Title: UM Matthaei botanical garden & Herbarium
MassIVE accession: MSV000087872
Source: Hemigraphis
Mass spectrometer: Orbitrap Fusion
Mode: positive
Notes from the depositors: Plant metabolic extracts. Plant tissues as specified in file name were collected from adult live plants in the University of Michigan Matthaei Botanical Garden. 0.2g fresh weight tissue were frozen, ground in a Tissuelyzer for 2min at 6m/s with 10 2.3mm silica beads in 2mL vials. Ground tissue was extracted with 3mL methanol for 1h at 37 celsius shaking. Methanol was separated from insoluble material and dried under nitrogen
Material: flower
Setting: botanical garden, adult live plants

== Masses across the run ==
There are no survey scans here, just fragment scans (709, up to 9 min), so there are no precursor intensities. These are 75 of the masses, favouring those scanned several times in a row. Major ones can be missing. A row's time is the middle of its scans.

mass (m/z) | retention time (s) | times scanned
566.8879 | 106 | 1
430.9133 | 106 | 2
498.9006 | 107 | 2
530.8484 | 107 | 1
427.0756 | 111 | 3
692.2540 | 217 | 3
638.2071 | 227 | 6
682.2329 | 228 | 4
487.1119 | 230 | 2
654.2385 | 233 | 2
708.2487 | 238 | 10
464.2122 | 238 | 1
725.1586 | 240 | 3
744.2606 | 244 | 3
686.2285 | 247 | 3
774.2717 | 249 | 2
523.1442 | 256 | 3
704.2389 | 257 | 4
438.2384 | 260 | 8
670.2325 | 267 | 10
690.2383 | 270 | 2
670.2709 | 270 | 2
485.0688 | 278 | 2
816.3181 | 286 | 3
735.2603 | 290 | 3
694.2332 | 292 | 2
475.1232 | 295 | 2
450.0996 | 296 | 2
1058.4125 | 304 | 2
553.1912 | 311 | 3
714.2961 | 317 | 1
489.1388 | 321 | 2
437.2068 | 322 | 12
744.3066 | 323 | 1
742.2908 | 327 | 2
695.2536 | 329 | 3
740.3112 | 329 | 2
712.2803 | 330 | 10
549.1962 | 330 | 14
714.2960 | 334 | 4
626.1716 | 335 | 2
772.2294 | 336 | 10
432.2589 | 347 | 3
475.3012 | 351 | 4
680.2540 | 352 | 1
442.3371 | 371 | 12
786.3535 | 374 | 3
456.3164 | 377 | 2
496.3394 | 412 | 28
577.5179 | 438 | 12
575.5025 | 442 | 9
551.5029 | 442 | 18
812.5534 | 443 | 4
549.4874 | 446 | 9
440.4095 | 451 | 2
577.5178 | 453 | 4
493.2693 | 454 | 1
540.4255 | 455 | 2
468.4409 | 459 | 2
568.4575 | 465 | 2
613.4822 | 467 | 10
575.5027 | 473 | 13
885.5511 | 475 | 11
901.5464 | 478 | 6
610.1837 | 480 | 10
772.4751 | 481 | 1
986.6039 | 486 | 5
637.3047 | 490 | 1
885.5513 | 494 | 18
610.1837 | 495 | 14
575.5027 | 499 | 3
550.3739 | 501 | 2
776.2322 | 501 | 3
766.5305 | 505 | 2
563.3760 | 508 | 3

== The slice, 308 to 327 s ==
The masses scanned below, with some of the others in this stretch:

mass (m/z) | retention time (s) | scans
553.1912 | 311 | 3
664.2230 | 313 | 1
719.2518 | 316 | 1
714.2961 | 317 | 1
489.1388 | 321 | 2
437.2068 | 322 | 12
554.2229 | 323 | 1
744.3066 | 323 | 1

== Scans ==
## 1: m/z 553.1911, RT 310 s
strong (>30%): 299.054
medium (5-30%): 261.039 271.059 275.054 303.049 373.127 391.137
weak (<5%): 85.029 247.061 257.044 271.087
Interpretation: Ion formula C26H33O13+; adduct and structure open. Confidence 0.98.
Fragment ions:
373.127: C20H21O7+
303.049: C15H11O7+
299.054: C16H11O6+
275.054: C14H11O6+
271.059: C15H11O5+
261.039: C13H9O6+
257.044: C14H9O5+

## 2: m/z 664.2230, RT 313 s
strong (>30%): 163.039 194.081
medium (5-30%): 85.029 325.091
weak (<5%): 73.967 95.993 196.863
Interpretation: Ion formula probably C31H38NO15+. Confidence 0.53.
Fragment ions:
325.091: C15H17O8+
194.081: C10H12NO3+
85.029: C4H5O2+

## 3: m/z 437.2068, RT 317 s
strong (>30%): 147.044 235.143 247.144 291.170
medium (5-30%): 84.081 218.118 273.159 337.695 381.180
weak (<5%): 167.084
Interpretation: Ion C25H29N2O5+, likely [M+H]+ of C25H28N2O5; structure open. Confidence 0.72.
Fragment ions:
381.180: C22H25N2O4+
291.170: C16H23N2O3+
273.159: C16H21N2O2+
247.144: C14H19N2O2+
235.143: C13H19N2O2+
218.118: C13H16NO2+
147.044: C9H7O2+
84.081: C5H10N+

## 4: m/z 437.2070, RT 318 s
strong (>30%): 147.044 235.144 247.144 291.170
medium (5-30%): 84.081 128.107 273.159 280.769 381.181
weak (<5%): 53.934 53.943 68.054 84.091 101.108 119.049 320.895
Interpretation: Ion C25H29N2O5+, likely [M+H]+ of C25H28N2O5; structure open. Confidence 0.72.
Fragment ions:
381.181: C22H25N2O4+
291.170: C16H23N2O3+
273.159: C16H21N2O2+
247.144: C14H19N2O2+
235.144: C13H19N2O2+
147.044: C9H7O2+
128.107: C7H14NO+
119.049: C8H7O+
84.081: C5H10N+

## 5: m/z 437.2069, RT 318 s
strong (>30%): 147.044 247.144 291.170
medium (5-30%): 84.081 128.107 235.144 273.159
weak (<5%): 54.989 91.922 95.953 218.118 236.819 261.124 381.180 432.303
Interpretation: Ion C25H29N2O5+, likely [M+H]+ of C25H28N2O5; structure open. Confidence 0.72.
Fragment ions:
291.170: C16H23N2O3+
273.159: C16H21N2O2+
247.144: C14H19N2O2+
235.144: C13H19N2O2+
147.044: C9H7O2+
128.107: C7H14NO+
84.081: C5H10N+

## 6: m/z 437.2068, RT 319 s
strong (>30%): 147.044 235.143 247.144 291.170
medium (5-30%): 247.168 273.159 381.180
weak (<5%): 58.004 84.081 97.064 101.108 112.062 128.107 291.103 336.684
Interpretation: Ion C25H29N2O5+, likely [M+H]+ of C25H28N2O5; structure open. Confidence 0.72.
Fragment ions:
381.180: C22H25N2O4+
291.170: C16H23N2O3+
273.159: C16H21N2O2+
247.144: C14H19N2O2+
235.143: C13H19N2O2+
147.044: C9H7O2+
84.081: C5H10N+

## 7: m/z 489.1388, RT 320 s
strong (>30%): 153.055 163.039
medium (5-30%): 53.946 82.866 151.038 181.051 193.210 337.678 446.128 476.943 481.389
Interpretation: Ion formula probably C24H25O11+. Confidence 0.68.
Fragment ions:
153.055: C8H9O3+

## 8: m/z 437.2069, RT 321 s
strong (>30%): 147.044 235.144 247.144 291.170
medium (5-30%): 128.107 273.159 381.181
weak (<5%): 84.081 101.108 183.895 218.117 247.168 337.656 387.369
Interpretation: Ion C25H29N2O5+, likely [M+H]+ of C25H28N2O5; structure open. Confidence 0.72.
Fragment ions:
381.181: C22H25N2O4+
291.170: C16H23N2O3+
273.159: C16H21N2O2+
247.144: C14H19N2O2+
235.144: C13H19N2O2+
218.117: C13H16NO2+
147.044: C9H7O2+
128.107: C7H14NO+
84.081: C5H10N+

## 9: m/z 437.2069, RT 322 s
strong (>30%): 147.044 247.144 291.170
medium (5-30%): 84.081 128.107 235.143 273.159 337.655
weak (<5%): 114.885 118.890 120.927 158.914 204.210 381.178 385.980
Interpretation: Ion C25H29N2O5+, likely [M+H]+ of C25H28N2O5; structure open. Confidence 0.72.
Fragment ions:
291.170: C16H23N2O3+
273.159: C16H21N2O2+
247.144: C14H19N2O2+
235.143: C13H19N2O2+
147.044: C9H7O2+
128.107: C7H14NO+
84.081: C5H10N+

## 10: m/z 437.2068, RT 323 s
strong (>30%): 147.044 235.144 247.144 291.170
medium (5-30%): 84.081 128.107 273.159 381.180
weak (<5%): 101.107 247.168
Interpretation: Ion C25H29N2O5+, likely [M+H]+ of C25H28N2O5; structure open. Confidence 0.72.
Fragment ions:
381.180: C22H25N2O4+
291.170: C16H23N2O3+
273.159: C16H21N2O2+
247.144: C14H19N2O2+
235.144: C13H19N2O2+
147.044: C9H7O2+
128.107: C7H14NO+
84.081: C5H10N+

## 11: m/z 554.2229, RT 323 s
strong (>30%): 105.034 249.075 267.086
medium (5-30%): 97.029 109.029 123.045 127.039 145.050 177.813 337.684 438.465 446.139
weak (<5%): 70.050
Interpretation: Ion C26H36NO12+, likely [M+NH4]+ of C26H32O12; structure open. Confidence 0.96. Class: Organooxygen compounds.
Structure candidates for C26H32O12 [M+NH4]+, most likely first:
21% O=C(OCC1OC(OCC2OC(OCc3ccccc3)C(O)C(O)C2O)C(O)C(O)C1O)c1ccccc1
79% not listed
Fragment ions:
267.086: C13H15O6+
249.075: C13H13O5+
145.050: C6H9O4+
127.039: C6H7O3+
123.045: C7H7O2+
109.029: C6H5O2+
105.034: C7H5O+
97.029: C5H5O2+

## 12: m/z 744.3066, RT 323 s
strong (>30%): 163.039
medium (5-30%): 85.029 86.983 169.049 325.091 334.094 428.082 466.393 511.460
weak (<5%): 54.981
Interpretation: Ion C34H50NO17+, likely [M+NH4]+ of C34H46O17; structure open. Confidence 0.88.
Fragment ions:
428.082: C17H18NO12+
334.094: C16H16NO7+
325.091: C15H17O8+
169.049: C8H9O4+
85.029: C4H5O2+

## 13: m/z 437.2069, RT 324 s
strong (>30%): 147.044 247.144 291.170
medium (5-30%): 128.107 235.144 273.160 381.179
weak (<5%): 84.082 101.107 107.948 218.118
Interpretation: Ion C25H29N2O5+, likely [M+H]+ of C25H28N2O5; structure open. Confidence 0.72.
Fragment ions:
291.170: C16H23N2O3+
273.160: C16H21N2O2+
247.144: C14H19N2O2+
235.144: C13H19N2O2+
218.118: C13H16NO2+
147.044: C9H7O2+
128.107: C7H14NO+

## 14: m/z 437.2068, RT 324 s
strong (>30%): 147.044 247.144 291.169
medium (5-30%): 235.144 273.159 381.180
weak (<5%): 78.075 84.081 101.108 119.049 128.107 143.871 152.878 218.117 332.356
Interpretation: Ion C25H29N2O5+, likely [M+H]+ of C25H28N2O5; structure open. Confidence 0.72.
Fragment ions:
381.180: C22H25N2O4+
291.169: C16H23N2O3+
273.159: C16H21N2O2+
247.144: C14H19N2O2+
235.144: C13H19N2O2+
147.044: C9H7O2+
84.081: C5H10N+

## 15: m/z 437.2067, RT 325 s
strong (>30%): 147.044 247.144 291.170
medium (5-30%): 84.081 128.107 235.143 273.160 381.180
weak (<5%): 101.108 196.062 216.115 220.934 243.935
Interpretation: Ion C25H29N2O5+, likely [M+H]+ of C25H28N2O5; structure open. Confidence 0.72.
Fragment ions:
381.180: C22H25N2O4+
291.170: C16H23N2O3+
273.160: C16H21N2O2+
247.144: C14H19N2O2+
235.143: C13H19N2O2+
147.044: C9H7O2+
128.107: C7H14NO+
101.108: C5H13N2+
84.081: C5H10N+

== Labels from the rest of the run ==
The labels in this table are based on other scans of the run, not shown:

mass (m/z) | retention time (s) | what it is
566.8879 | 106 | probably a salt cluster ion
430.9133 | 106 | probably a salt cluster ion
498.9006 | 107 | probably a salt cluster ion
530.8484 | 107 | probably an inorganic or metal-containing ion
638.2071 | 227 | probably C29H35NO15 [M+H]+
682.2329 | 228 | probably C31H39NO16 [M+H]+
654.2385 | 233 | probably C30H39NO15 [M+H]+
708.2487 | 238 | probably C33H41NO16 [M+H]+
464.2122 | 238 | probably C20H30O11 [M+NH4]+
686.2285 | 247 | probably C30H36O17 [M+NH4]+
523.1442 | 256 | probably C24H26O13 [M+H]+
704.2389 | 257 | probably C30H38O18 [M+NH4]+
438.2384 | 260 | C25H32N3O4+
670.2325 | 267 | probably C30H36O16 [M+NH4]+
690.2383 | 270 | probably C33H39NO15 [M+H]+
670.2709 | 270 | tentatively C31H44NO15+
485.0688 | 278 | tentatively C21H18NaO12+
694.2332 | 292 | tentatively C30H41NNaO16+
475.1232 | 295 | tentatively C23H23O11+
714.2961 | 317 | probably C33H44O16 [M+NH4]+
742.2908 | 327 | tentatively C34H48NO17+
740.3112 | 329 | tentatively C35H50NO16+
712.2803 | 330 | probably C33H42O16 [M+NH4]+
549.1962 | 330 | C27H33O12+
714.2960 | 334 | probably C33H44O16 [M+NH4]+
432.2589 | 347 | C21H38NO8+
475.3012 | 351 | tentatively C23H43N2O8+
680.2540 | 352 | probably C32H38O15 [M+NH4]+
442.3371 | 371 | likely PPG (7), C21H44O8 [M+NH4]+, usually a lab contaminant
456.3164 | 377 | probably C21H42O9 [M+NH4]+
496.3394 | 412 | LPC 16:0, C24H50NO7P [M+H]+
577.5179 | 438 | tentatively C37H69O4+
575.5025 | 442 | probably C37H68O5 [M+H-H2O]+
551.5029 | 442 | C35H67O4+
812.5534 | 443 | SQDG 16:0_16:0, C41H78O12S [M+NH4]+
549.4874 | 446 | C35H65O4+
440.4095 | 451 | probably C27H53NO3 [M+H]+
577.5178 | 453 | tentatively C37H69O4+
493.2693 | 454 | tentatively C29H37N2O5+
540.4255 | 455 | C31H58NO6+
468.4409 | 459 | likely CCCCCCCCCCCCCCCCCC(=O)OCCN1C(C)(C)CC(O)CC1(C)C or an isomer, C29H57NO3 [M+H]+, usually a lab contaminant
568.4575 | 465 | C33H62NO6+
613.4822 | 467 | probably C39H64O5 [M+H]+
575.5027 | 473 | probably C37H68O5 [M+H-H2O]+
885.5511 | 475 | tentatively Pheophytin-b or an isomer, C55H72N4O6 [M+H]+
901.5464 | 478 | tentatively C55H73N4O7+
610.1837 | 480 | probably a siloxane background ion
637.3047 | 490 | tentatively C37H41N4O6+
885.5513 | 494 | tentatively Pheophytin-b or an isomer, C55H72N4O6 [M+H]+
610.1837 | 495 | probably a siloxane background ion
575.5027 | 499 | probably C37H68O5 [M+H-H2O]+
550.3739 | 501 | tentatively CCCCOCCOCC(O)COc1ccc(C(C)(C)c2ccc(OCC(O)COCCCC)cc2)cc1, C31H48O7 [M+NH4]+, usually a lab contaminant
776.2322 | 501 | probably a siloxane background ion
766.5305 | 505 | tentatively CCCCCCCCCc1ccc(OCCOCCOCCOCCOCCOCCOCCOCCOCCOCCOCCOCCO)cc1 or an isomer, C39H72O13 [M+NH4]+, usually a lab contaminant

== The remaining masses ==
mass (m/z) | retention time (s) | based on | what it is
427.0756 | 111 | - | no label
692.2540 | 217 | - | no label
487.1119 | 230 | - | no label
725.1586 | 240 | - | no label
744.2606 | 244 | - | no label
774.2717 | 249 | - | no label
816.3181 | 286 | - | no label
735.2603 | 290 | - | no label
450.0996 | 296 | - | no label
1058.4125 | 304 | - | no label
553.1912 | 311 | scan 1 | C26H33O13+
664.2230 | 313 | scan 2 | tentatively C31H38NO15+
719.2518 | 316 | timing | probably [M+Na]+ of the molecule that gives 714.2961 (C33H44O16)
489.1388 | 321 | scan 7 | tentatively C24H25O11+
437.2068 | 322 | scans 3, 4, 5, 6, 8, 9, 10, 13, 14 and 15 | probably C25H28N2O5 [M+H]+
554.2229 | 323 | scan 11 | probably C26H32O12 [M+NH4]+
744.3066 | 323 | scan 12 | probably C34H46O17 [M+NH4]+
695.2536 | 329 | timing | probably [M+H]+ of the molecule that gives 712.2803 (C33H42O16)
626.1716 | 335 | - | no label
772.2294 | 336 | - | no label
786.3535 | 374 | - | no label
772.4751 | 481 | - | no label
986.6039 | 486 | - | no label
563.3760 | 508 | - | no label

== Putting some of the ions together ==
- At 317 s, 2 masses probably come from one molecule, C33H44O16: 714.2961 [M+NH4]+ and 719.2518 [M+Na]+.
- At 330 s, 2 masses probably come from one molecule, C33H42O16: 712.2803 [M+NH4]+ and 695.2536 [M+H]+.